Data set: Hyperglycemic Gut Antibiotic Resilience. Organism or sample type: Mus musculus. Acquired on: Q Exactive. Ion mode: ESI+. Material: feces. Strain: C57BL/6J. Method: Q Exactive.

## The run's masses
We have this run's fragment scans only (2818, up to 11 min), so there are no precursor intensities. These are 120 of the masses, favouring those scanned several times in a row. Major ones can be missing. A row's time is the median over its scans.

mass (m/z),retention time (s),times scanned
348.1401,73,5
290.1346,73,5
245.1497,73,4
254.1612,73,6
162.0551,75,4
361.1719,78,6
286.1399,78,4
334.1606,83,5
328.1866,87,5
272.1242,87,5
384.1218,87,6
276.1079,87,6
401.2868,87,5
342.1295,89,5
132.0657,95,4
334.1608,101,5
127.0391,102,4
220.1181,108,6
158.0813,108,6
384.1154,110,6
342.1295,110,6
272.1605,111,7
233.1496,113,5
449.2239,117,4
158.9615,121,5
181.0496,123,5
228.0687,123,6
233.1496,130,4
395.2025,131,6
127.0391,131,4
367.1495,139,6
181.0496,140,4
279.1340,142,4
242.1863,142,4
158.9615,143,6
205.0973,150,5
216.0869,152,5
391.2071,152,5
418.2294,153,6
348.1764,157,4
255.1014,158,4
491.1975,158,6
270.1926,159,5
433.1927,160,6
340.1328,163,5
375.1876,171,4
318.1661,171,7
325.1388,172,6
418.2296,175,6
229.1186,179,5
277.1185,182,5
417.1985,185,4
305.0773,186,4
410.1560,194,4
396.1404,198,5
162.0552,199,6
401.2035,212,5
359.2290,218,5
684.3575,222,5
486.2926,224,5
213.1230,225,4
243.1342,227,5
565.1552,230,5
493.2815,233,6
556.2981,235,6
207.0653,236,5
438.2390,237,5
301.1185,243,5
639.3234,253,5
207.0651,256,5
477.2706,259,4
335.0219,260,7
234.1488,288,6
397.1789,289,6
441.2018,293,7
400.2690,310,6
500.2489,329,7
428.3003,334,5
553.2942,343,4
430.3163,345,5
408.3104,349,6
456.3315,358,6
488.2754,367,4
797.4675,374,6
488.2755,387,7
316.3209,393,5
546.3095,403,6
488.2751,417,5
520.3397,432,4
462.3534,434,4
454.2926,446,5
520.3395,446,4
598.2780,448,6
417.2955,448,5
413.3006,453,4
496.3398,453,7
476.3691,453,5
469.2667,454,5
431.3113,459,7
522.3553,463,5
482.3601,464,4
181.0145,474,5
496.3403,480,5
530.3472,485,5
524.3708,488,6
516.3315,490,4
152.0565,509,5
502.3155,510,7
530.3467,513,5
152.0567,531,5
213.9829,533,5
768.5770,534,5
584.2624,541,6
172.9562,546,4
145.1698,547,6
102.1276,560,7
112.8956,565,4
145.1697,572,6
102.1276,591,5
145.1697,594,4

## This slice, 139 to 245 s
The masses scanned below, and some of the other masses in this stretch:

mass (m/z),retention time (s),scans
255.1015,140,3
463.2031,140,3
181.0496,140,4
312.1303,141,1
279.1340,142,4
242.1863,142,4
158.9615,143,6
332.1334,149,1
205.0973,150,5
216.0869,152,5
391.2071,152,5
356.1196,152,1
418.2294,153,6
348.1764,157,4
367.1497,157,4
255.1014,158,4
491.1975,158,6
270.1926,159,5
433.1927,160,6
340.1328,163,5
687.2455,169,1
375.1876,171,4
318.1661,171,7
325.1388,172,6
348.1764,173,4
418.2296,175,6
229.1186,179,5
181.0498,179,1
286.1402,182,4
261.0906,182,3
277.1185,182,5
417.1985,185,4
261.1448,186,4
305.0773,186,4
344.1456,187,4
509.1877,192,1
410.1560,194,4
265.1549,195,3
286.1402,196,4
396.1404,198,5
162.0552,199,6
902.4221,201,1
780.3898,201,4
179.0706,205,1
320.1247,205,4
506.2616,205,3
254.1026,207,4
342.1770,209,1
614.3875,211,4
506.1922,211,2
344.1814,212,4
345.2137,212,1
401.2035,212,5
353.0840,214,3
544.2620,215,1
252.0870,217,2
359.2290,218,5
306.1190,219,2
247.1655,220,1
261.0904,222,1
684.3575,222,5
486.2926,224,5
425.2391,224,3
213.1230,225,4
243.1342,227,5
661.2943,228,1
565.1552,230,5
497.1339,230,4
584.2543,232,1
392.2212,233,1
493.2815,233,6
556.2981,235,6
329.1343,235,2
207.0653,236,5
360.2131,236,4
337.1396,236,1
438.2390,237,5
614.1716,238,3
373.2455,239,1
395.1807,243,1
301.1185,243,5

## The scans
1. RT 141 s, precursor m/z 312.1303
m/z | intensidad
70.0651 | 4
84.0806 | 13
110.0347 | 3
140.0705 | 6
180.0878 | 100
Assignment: Assigned ions: 180.0878 C7H10N5O+, 140.0705 C7H10NO2+, 84.0806 C5H10N+. Likely N2,N2-Dimethylguanosine, CN(C)c1nc2c(ncn2C2OC(CO)C(O)C2O)c(=O)[nH]1 or a close isomer (C12H17N5O5, [M+H]+). Confidence 0.73. Likely class: Purine nucleosides.
Chance of each structure for C12H17N5O5 [M+H]+: N2,N2-Dimethylguanosine, CN(C)c1nc2c(ncn2C2OC(CO)C(O)C2O)c(=O)[nH]1 (19%); other (81%)

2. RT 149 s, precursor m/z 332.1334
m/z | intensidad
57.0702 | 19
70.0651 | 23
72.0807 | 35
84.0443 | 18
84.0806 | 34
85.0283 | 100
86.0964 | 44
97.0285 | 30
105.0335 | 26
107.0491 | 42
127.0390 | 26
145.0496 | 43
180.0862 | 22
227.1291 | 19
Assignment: Ion formula C14H22NO8+; adduct and structure open. Confidence 1.00.

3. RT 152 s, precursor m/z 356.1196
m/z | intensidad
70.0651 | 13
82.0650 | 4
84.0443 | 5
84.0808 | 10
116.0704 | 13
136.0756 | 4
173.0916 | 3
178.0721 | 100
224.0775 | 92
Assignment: Assigned ions: 178.0721 C7H8N5O+, 116.0704 C5H10NO2+. Likely formula C13H17N5O7 ([M+H]+, ion C13H18N5O7+). Confidence 0.95.
Chance of each structure for C13H17N5O7 [M+H]+: CC(Nc1nc(O)c2ncn(C3OC(CO)C(O)C3O)c2n1)C(=O)O (39%); CC(C(=O)O)C12N=CN(C3OC(CO)C(O)C3O)C1=NC(=N)NC2=O (4%); other (57%)

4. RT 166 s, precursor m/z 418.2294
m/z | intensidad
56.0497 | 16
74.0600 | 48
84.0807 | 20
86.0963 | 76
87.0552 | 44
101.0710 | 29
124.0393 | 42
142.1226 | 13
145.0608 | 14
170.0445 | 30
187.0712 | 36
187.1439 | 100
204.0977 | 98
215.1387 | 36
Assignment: Fragments: 204.0977 C7H14N3O4+, 187.1439 C9H19N2O2+, 86.0963 C5H12N+, 74.0600 C3H8NO+. Likely formula C17H31N5O7 ([M+H]+, ion C17H32N5O7+). Confidence 0.98. Likely class: Polypeptides.
Chance of each structure for C17H31N5O7 [M+H]+: CC(C)CC(NC(=O)C(N)C(C)O)C(=O)NC(CC(N)=O)C(=O)NC(C)C(=O)O (in silico) (10%); CCC(C)C(NC(=O)C(N)C(C)O)C(=O)NC(CC(N)=O)C(=O)NC(C)C(=O)O (in silico) (4%); other (86%)

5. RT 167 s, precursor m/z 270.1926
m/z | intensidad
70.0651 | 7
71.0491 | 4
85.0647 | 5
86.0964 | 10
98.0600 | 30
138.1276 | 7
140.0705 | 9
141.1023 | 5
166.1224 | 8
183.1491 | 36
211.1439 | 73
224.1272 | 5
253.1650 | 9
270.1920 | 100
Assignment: Assigned ions: 211.1439 C11H19N2O2+, 183.1491 C10H19N2O+, 98.0600 C5H8NO+, 86.0964 C5H12N+. Likely formula C12H23N5O2 ([M+H]+, ion C12H24N5O2+). Confidence 0.99.
Chance of each structure for C12H23N5O2 [M+H]+: cyclo(L-Leu-Arg), CC(C)CC1NC(=O)C(CCCNC(=N)N)NC1=O (44%); CCC(C)C1NC(=O)C(CCCNC(=N)N)NC1=O (in silico) (7%); other (49%)

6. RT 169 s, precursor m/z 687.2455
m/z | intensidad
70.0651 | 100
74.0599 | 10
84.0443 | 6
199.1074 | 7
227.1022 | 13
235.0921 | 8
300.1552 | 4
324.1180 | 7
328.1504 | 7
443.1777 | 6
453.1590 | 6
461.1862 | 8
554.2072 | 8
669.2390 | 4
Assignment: Assigned ions: 235.0921 C8H15N2O6+, 227.1022 C10H15N2O4+, 74.0599 C3H8NO+, 70.0651 C4H8N+. Likely formula C27H38N6O15 ([M+H]+, ion C27H39N6O15+). Confidence 0.98.
Chance of each structure for C27H38N6O15 [M+H]+: CC(O)C(NC(=O)C(CCC(=O)O)NC(=O)C1CCCN1C(=O)C(CC(=O)O)NC(=O)C1CCC(=O)N1)C(=O)NC(CC(=O)O)C(=O)O (in silico) (20%); other (80%)

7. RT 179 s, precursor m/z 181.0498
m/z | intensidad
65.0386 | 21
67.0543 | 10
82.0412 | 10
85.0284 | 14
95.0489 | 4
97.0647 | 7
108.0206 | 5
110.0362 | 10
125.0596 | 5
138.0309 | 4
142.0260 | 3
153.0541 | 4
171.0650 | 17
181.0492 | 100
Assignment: Peaks explained: 85.0284 C4H5O2+, 65.0386 C5H5+. Ion formula C9H9O4+; adduct and structure open. Confidence 1.00. Likely class: Benzene and substituted derivatives. May be an in-source fragment.

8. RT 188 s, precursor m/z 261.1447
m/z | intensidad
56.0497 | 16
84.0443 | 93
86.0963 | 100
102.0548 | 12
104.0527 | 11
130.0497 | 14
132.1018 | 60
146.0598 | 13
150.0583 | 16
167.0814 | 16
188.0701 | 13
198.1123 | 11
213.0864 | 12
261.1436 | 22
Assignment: C11H20N2O5, [M+H]+: gamma-Glutamylleucine or an isomer (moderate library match). CC(C)CC(N=C(O)CCC(N)C(=O)O)C(=O)O

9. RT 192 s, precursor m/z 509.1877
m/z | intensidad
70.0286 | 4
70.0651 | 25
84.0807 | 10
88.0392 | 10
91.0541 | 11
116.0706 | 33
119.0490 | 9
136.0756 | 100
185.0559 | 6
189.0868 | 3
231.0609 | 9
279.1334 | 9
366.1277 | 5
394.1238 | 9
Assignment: Likely formula C22H28N4O10 ([M+H]+, ion C22H29N4O10+). Confidence 0.99.
Chance of each structure for C22H28N4O10 [M+H]+: NC(CC(=O)O)C(=O)NC(CC(=O)O)C(=O)NC(Cc1ccc(O)cc1)C(=O)N1CCCC1C(=O)O (in silico) (22%); other (78%)

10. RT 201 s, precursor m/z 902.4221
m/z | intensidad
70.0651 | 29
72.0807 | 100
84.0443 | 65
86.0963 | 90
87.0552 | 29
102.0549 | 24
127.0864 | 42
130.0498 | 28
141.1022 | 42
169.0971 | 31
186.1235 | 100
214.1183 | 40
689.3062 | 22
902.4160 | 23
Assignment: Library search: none. No formula scored well. Small ions: 141.1022 C7H13N2O+, 86.0963 C5H12N+, 84.0443 C4H6NO+, 72.0807 C4H10N+, 70.0651 C4H8N+. Possible markers: 86.0963 (leucine or isoleucine immonium), 84.0443 (glutamate or glutamine fragment), 70.0651 (proline immonium).

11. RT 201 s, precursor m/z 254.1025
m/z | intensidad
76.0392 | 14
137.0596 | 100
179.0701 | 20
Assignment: Likely formula C12H15NO5 ([M+H]+, ion C12H16NO5+). Confidence 0.98. Likely class: Carboxylic acids and derivatives.
Chance of each structure for C12H15NO5 [M+H]+: 2-[3-(4-hydroxy-3-methoxyphenyl)propanoylamino]acetic acid, COc1cc(CCC(=O)NCC(=O)O)ccc1O (in silico) (15%); other (85%)

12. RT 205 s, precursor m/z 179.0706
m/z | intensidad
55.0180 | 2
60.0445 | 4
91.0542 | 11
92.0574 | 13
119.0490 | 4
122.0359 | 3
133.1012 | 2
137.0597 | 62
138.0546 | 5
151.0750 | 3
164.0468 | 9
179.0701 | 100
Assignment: Ion formula C10H11O3+; adduct and structure open. Confidence 1.00.

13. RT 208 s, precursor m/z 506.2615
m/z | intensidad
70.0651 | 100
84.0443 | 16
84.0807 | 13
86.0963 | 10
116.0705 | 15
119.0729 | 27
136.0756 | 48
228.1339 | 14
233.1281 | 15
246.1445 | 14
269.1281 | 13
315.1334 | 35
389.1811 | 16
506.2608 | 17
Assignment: Fragments: 389.1811 C19H25N4O5+, 315.1334 C17H19N2O4+, 233.1281 C13H17N2O2+, 136.0756 C8H10NO+, 84.0443 C4H6NO+, 70.0651 C4H8N+. Likely formula C24H35N5O7 ([M+H]+, ion C24H36N5O7+). Confidence 0.93.
Chance of each structure for C24H35N5O7 [M+H]+: CC(C)C(NC(=O)C(CCC(N)=O)NC(=O)C(Cc1ccc(O)cc1)NC(=O)C1CCCN1)C(=O)O (in silico) (22%); other (78%)

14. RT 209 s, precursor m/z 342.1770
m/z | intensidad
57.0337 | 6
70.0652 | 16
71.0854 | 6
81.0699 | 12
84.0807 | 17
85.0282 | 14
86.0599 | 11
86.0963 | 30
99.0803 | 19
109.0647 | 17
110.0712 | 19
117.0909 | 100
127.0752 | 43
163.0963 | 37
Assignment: Ion formula C13H28NO9+; adduct and structure open. Confidence 0.99.

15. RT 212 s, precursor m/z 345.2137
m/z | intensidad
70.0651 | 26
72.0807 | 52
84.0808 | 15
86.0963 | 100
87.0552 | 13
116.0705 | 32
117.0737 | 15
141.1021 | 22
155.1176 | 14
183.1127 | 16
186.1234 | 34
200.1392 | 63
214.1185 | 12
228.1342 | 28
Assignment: Assigned product ions: 200.1392 C9H18N3O2+, 86.0963 C5H12N+. Likely formula C15H28N4O5 ([M+H]+, ion C15H29N4O5+). Confidence 0.95.
Chance of each structure for C15H28N4O5 [M+H]+: Asn-Val-Ile, CCC(C)C(NC(=O)C(NC(=O)C(N)CC(N)=O)C(C)C)C(=O)O (11%); Asn-Val-Leu, CC(C)CC(NC(=O)C(NC(=O)C(N)CC(N)=O)C(C)C)C(=O)O (5%); other (84%)

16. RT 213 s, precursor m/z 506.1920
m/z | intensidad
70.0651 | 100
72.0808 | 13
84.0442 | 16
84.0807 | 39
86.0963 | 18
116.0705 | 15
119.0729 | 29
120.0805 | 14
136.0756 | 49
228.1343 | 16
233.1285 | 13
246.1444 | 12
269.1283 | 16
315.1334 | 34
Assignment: Assigned product ions: 315.1334 C17H19N2O4+, 136.0756 C8H10NO+, 84.0807 C5H10N+, 70.0651 C4H8N+. Likely formula C27H27N3O7 ([M+H]+, ion C27H28N3O7+). Confidence 0.90.
Chance of each structure for C27H27N3O7 [M+H]+: NC1Cc2ccc(O)c(c2)Oc2ccc(cc2)CC(C(=O)O)NC(=O)C(Cc2ccc(O)cc2)NC1=O (in silico) (12%); other (88%)

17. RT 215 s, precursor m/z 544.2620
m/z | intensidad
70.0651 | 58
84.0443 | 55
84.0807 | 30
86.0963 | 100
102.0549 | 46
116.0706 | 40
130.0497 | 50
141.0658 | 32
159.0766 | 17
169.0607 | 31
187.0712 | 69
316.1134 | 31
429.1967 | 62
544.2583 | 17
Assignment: Likely formula C23H37N5O10 ([M+H]+, ion C23H38N5O10+). Confidence 0.98. Likely class: Carboxylic acids and derivatives.

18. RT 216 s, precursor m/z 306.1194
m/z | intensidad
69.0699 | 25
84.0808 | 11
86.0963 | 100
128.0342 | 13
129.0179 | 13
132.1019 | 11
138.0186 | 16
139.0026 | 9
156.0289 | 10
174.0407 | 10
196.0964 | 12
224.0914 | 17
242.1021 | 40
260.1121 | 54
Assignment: Likely formula C12H19NO8 ([M+H]+, ion C12H20NO8+). Confidence 0.96. Likely class: Carboxylic acids and derivatives.
Chance of each structure for C12H19NO8 [M+H]+: CCC(C)C(NC(=O)CC(O)(CC(=O)O)C(=O)O)C(=O)O (in silico) (9%); CCC(C)C(NC(=O)C(O)(CC(=O)O)CC(=O)O)C(=O)O (in silico) (6%); other (85%)

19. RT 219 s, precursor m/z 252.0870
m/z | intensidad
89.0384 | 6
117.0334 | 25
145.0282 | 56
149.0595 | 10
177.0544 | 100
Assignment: Assigned ions: 177.0544 C10H9O3+, 149.0595 C9H9O2+, 145.0282 C9H5O2+, 117.0334 C8H5O+, 89.0384 C7H5+. Ion formula C12H14NO5+; adduct and structure open. Confidence 0.99.

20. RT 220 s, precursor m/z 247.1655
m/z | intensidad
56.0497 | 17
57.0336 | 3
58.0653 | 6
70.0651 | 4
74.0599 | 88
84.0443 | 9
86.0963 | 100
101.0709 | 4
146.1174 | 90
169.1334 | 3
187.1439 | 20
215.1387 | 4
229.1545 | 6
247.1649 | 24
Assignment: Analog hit: Thr-Ile | CCC(C)C(NC(=O)C(N)C(C)O)C(=O)O | [M+H]+ | delta +14.0157 | +CH2. That gives C11H22N2O4 ([M+H]+). Reads as one more CH2 (methylated form or homolog). The formula is firmer than the structure.

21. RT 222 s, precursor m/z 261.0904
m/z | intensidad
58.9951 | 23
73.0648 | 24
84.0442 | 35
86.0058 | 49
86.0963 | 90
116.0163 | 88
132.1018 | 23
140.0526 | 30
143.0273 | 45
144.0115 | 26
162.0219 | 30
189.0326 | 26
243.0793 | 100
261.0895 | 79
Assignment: Likely formula C10H16N2O4S ([M+H]+, ion C10H17N2O4S+). Confidence 0.75. Likely class: Carboxylic acids and derivatives.

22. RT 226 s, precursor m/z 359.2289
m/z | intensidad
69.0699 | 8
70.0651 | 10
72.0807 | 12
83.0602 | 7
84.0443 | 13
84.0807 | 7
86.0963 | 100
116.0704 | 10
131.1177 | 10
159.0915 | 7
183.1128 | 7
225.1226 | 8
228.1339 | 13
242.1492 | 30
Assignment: Fragment formulas: 242.1492 C11H20N3O3+, 228.1339 C10H18N3O3+, 86.0963 C5H12N+, 84.0443 C4H6NO+. Likely formula C16H30N4O5 ([M+H]+, ion C16H31N4O5+). Confidence 0.98. Likely class: Carboxylic acids and derivatives.
Chance of each structure for C16H30N4O5 [M+H]+: Ile-Gln-Val, CCC(C)C(N)C(=O)NC(CCC(N)=O)C(=O)NC(C(=O)O)C(C)C (49%); other (51%)

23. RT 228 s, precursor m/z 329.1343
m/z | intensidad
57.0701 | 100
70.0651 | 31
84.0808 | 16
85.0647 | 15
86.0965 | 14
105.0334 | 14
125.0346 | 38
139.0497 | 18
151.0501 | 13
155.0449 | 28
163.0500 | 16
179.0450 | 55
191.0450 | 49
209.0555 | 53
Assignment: Likely formula C14H20N2O7 ([M+H]+, ion C14H21N2O7+). Confidence 0.97.

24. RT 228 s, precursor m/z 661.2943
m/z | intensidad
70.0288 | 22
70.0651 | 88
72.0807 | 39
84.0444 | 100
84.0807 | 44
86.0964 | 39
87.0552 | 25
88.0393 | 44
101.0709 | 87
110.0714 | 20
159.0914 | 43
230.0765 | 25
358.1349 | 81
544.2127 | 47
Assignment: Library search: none. No formula scored well. Small ions: 101.0709 C4H9N2O+, 88.0393 C3H6NO2+, 84.0807 C5H10N+, 84.0444 C4H6NO+, 70.0651 C4H8N+. Possible markers: 84.0807 (lysine or pipecolate immonium), 84.0444 (glutamate or glutamine fragment), 70.0651 (proline immonium).

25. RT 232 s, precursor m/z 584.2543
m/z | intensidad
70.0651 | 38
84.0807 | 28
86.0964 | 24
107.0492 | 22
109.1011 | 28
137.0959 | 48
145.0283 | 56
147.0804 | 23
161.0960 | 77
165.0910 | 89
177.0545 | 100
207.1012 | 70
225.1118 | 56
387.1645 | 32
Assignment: Ion formula C24H42NO15+; adduct and structure open. Confidence 0.99.

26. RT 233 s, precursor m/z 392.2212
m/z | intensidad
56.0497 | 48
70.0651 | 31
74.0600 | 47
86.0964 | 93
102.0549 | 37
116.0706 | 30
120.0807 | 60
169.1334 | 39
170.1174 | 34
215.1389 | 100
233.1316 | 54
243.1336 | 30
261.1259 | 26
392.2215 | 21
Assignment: Likely formula C17H33N3O5S ([M+H]+, ion C17H34N3O5S+). Confidence 0.97.

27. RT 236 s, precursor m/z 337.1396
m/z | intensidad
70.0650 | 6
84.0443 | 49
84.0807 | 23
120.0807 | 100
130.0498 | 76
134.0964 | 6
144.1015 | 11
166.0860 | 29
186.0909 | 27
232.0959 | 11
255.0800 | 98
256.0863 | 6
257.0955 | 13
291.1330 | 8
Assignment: Likely formula C16H20N2O6 ([M+H]+, ion C16H21N2O6+). Confidence 0.96. Likely class: Carboxylic acids and derivatives.
Chance of each structure for C16H20N2O6 [M+H]+: CC(=O)NC(CCC(=O)NC(Cc1ccccc1)C(=O)O)C(=O)O (in silico) (16%); CC(=O)NC(Cc1ccccc1)C(=O)NC(CCC(=O)O)C(=O)O (7%); other (77%)

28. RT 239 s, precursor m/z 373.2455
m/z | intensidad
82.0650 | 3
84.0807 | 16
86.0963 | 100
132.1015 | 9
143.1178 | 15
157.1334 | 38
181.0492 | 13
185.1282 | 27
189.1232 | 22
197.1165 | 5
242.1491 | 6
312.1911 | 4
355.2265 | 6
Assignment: Likely formula C17H32N4O5 ([M+H]+, ion C17H33N4O5+). Confidence 0.95. Likely class: Polypeptides.

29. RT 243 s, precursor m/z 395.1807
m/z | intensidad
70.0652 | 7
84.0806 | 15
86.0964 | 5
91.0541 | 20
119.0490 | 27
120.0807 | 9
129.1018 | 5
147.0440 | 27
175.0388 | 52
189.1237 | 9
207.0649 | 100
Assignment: Likely formula C19H26N2O7 ([M+H]+, ion C19H27N2O7+). Confidence 0.99. Likely class: Cinnamic acids and derivatives.
Chance of each structure for C19H26N2O7 [M+H]+: COc1cc(C=CC(=O)NCCCCC(NC(C)=O)C(=O)O)cc(OC)c1O (in silico) (20%); other (80%)

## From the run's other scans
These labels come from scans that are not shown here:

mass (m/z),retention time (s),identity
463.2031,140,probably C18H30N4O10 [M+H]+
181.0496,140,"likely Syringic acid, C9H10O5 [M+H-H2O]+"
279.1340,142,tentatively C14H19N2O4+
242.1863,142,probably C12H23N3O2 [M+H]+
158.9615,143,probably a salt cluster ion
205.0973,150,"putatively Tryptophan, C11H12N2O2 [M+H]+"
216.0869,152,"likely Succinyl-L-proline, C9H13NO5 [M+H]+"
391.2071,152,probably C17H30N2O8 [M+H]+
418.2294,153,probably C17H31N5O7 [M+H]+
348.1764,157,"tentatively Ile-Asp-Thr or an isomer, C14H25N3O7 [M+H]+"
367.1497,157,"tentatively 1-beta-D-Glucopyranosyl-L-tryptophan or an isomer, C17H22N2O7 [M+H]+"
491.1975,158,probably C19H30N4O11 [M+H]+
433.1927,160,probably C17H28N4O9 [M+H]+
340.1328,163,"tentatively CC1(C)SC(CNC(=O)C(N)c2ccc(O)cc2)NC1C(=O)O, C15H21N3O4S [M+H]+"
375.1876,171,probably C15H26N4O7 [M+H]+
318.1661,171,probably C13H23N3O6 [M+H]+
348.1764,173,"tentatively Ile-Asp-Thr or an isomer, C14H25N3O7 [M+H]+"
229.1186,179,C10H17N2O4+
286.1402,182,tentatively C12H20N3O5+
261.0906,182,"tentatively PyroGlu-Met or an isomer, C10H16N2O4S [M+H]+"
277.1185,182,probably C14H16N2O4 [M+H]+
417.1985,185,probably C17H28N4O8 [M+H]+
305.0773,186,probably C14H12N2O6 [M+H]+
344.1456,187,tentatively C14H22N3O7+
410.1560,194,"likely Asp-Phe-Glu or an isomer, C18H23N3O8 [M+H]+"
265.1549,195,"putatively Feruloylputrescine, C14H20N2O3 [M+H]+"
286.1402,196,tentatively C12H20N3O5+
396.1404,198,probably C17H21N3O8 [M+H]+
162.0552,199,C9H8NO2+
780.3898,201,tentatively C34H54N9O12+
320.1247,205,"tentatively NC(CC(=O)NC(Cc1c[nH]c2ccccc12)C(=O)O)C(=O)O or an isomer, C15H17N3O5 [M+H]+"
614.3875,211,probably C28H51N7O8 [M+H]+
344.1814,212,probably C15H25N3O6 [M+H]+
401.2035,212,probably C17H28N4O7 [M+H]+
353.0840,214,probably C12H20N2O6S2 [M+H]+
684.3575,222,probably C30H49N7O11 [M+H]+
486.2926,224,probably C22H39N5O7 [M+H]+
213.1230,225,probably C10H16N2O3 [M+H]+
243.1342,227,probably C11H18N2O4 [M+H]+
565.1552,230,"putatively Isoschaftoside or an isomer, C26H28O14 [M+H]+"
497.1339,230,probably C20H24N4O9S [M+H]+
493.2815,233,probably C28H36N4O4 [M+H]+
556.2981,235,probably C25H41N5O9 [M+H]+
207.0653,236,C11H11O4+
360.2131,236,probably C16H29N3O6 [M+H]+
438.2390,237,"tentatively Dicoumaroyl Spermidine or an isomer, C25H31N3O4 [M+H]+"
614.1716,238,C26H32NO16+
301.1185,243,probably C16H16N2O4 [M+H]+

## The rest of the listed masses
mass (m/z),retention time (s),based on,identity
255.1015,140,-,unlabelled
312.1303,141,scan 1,"likely N2,N2-Dimethylguanosine or an isomer, C12H17N5O5 [M+H]+"
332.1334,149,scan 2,C14H22NO8+
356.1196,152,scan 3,probably C13H17N5O7 [M+H]+
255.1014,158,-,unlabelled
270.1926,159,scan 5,probably C12H23N5O2 [M+H]+
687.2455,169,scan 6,probably C27H38N6O15 [M+H]+
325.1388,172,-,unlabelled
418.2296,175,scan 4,probably C17H31N5O7 [M+H]+
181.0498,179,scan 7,C9H9O4+
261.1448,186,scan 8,"tentatively gamma-Glutamylleucine or an isomer, C11H20N2O5 [M+H]+"
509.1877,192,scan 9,probably C22H28N4O10 [M+H]+
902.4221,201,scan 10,unlabelled
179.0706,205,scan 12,C10H11O3+
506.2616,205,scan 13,probably C24H35N5O7 [M+H]+
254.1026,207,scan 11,probably C12H15NO5 [M+H]+
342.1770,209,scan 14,C13H28NO9+
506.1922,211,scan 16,probably C27H27N3O7 [M+H]+
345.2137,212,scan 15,probably C15H28N4O5 [M+H]+
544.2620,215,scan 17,probably C23H37N5O10 [M+H]+
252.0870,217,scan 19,C12H14NO5+
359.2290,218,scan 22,probably C16H30N4O5 [M+H]+
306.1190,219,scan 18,probably C12H19NO8 [M+H]+
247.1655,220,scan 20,probably C11H22N2O4 [M+H]+
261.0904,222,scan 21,probably C10H16N2O4S [M+H]+
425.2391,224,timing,probably [2M+H]+ of the molecule that gives 213.1230 (C10H16N2O3)
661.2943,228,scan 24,unlabelled
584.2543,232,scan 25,C24H42NO15+
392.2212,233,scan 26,probably C17H33N3O5S [M+H]+
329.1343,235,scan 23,probably C14H20N2O7 [M+H]+
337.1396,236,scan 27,probably C16H20N2O6 [M+H]+
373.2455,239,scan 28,probably C17H32N4O5 [M+H]+
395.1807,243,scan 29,probably C19H26N2O7 [M+H]+

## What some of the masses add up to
- At 225 s, 2 masses probably come from one molecule, C10H16N2O3: 213.1230 [M+H]+ and 425.2391 [2M+H]+.